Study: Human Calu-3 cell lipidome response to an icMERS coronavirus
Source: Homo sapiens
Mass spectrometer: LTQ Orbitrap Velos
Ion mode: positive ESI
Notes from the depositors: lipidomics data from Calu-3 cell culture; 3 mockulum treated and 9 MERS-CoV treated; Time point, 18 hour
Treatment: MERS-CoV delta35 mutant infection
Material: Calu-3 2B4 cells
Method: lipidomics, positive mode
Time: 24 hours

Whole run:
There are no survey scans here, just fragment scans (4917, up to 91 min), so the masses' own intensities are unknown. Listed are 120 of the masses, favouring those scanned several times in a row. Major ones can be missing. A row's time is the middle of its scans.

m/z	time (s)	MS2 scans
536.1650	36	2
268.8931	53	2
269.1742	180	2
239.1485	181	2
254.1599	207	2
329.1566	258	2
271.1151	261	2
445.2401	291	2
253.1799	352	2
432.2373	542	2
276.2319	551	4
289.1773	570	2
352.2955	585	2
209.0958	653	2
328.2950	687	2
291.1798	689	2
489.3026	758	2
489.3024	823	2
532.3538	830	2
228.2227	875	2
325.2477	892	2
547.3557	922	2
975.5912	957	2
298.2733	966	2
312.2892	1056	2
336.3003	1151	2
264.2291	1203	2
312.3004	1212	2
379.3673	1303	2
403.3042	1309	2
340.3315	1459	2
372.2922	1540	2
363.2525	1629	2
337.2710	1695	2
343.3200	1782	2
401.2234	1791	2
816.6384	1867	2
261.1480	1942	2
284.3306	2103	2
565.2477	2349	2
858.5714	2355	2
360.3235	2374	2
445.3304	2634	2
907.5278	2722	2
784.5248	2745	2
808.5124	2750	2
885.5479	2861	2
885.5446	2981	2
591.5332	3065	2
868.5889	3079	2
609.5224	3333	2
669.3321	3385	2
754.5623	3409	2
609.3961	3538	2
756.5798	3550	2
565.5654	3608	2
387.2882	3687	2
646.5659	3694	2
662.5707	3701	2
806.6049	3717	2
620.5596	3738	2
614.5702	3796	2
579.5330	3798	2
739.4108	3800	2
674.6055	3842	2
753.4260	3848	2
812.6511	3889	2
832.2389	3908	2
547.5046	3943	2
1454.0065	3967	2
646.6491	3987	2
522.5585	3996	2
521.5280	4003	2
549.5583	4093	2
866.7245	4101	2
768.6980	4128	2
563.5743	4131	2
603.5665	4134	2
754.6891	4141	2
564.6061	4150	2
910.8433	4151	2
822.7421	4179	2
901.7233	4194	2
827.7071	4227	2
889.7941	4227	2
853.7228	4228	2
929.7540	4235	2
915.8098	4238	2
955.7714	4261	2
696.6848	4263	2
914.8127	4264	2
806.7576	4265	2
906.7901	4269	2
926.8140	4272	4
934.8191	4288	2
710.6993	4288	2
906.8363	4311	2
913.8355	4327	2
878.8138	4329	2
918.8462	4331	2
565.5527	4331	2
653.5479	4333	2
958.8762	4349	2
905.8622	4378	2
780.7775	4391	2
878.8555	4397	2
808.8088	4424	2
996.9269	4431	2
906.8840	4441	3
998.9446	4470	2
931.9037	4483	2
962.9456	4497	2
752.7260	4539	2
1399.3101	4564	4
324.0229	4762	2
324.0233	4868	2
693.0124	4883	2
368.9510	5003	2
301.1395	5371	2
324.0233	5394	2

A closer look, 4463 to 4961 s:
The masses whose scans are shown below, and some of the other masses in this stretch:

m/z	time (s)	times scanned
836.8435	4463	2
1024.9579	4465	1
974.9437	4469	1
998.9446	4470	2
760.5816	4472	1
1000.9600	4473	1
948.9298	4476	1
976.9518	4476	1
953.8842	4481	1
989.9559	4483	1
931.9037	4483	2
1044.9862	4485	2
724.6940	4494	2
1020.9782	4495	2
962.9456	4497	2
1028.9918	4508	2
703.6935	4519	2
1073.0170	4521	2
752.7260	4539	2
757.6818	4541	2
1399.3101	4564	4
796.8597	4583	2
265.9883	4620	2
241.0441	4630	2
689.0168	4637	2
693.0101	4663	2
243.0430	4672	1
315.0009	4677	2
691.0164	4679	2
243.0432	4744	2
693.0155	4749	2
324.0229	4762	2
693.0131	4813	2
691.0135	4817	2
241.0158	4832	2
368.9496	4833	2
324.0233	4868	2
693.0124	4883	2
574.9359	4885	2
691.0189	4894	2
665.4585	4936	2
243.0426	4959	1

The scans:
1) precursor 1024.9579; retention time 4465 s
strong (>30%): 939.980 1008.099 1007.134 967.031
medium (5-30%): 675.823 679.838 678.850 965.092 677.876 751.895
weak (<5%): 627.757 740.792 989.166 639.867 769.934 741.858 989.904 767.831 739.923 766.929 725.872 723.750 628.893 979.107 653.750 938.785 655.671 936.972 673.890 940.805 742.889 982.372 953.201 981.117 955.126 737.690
Ion formula probably C67H126NO5+. This scan alone may not settle the call.

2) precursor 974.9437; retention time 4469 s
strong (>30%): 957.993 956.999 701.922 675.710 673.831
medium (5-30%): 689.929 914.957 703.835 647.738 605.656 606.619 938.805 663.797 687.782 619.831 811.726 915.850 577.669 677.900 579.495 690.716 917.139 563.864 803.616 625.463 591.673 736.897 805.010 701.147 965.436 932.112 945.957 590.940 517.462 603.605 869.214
Ion formula probably C63H124NO5+. This scan alone may not settle the call.

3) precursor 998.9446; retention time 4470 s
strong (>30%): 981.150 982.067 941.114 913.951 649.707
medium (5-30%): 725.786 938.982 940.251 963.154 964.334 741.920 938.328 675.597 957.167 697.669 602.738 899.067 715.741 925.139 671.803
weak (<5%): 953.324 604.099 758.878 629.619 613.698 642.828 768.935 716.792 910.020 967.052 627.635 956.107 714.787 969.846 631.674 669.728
Ion formula probably C65H124NO5+. This scan alone may not settle the call.

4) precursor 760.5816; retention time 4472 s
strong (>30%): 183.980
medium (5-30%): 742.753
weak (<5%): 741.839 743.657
Tentatively the lipid PC 34:1 (C42H82NO8P, [M+H]+). This scan alone may not settle the call.

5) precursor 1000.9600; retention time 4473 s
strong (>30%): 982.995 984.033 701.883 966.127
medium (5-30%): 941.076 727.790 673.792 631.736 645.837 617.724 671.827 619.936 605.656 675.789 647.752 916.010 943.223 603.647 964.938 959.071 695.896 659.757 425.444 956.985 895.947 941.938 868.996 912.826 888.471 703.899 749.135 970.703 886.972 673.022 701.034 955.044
Ion formula probably C65H126NO5+. This scan alone may not settle the call.

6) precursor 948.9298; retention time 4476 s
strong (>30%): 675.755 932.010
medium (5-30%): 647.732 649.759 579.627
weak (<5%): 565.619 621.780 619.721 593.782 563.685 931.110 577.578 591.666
Ion formula probably C61H122NO5+. This scan alone may not settle the call.

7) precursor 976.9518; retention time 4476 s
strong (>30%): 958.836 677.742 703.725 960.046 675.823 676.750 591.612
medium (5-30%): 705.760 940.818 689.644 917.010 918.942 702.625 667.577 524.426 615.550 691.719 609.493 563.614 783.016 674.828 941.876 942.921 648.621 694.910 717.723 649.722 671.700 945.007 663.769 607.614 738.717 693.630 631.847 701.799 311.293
Ion formula probably C63H124NO5+. What was isolated is the M+2 isotope of that ion.

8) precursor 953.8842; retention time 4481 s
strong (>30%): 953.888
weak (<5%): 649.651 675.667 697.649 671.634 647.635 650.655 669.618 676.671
Ion formula probably C61H118NaO5+.
Peak formulas, by exact mass: 649.651 C43H85O3+; 669.618 C43H82NaO3+; 697.649 C45H86NaO3+; 953.888 C61H118NaO5+ (precursor)

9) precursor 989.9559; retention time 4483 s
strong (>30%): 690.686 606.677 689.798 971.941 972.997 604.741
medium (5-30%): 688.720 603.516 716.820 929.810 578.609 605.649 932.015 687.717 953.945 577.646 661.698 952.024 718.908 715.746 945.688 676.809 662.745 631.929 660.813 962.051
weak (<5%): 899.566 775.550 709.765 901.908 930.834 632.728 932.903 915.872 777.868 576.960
Ion formula probably C63H125N2O5+. This ion alone may not settle the call.

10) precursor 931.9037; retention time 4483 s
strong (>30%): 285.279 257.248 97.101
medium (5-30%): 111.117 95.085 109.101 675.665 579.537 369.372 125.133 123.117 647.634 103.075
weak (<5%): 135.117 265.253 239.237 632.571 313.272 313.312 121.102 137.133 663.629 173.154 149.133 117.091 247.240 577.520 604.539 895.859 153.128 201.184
Ion formula probably C61H119O5+.
Peak formulas, by exact mass: 95.085 C7H11+; 97.101 C7H13+; 103.075 C5H11O2+; 109.101 C8H13+; 111.117 C8H15+; 123.117 C9H15+; 125.133 C9H17+; 135.117 C10H15+; 239.237 C16H31O+; 257.248 C16H33O2+; 265.253 C18H33O+; 285.279 C18H37O2+; 369.372 C24H49O2+; 579.537 C37H71O4+; 647.634 C43H83O3+; 675.665 C45H87O3+

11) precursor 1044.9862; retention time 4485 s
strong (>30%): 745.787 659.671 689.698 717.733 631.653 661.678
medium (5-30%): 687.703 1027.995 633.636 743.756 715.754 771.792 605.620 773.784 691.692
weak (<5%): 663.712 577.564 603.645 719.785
Ion formula probably C67H130NO6+. This scan alone may not settle the call.

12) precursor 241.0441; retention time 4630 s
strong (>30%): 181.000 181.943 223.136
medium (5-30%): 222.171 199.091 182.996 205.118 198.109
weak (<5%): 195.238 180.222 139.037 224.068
Likely inorganic or metal-containing ion. This scan alone may not settle the call.

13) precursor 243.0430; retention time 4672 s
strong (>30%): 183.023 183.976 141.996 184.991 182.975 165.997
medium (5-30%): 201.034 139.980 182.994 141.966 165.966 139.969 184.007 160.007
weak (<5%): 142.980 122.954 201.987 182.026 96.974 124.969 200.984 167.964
Losses from the precursor: C2H2O to 201.034, C2H4O2 to 183.023. Formula: undetermined. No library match.

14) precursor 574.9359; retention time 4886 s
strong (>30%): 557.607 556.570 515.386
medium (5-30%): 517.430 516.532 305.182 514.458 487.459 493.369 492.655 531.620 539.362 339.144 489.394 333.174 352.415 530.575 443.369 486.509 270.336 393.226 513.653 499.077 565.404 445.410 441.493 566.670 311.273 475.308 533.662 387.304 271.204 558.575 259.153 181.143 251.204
Likely inorganic or metal-containing ion. This scan alone may not settle the call.

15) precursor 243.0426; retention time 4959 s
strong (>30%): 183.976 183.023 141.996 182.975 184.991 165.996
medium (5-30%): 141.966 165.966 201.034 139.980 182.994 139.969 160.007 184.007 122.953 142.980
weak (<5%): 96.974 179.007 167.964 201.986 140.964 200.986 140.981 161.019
Losses from the precursor: C2H2O to 201.034, C2H4O2 to 183.023. Formula: undetermined. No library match.

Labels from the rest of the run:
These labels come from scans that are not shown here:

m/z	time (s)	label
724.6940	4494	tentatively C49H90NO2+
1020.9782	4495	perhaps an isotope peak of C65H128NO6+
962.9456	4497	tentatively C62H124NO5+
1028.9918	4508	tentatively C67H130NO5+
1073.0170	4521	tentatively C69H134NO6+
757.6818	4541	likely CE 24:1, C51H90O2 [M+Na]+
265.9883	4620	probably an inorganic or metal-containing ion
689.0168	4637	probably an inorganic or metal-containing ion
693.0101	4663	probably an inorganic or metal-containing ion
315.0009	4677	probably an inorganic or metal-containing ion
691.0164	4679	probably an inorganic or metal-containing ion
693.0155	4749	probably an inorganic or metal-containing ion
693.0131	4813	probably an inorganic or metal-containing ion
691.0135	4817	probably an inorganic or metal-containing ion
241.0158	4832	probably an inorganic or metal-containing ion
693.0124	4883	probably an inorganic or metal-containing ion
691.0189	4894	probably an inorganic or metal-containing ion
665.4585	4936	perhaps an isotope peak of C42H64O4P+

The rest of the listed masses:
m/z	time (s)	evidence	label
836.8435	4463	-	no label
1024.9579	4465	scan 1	tentatively C67H126NO5+
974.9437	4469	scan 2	tentatively C63H124NO5+
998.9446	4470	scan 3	tentatively C65H124NO5+
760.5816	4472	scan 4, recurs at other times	tentatively PC 34:1, C42H82NO8P [M+H]+ (perhaps background, or a peak's tail)
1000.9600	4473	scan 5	tentatively C65H126NO5+
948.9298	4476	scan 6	tentatively C61H122NO5+
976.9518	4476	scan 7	perhaps an isotope peak of C63H124NO5+
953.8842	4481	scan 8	tentatively C61H118NaO5+
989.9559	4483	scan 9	tentatively C63H125N2O5+
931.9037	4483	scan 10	tentatively C61H119O5+
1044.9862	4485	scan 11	tentatively C67H130NO6+
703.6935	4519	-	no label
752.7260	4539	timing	probably [M+NH4]+ of the molecule that gives 757.6818 (likely CE 24:1)
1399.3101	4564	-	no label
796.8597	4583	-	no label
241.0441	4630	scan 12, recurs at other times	probably an inorganic or metal-containing ion (perhaps background, or a peak's tail)
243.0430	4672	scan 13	no label
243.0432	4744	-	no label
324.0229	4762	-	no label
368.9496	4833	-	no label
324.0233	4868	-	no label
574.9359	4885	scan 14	probably an inorganic or metal-containing ion
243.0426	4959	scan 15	no label

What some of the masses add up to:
- At 4541 s, 2 masses probably come from one molecule, likely CE 24:1 (C51H90O2): 757.6818 [M+Na]+ and 752.7260 [M+NH4]+.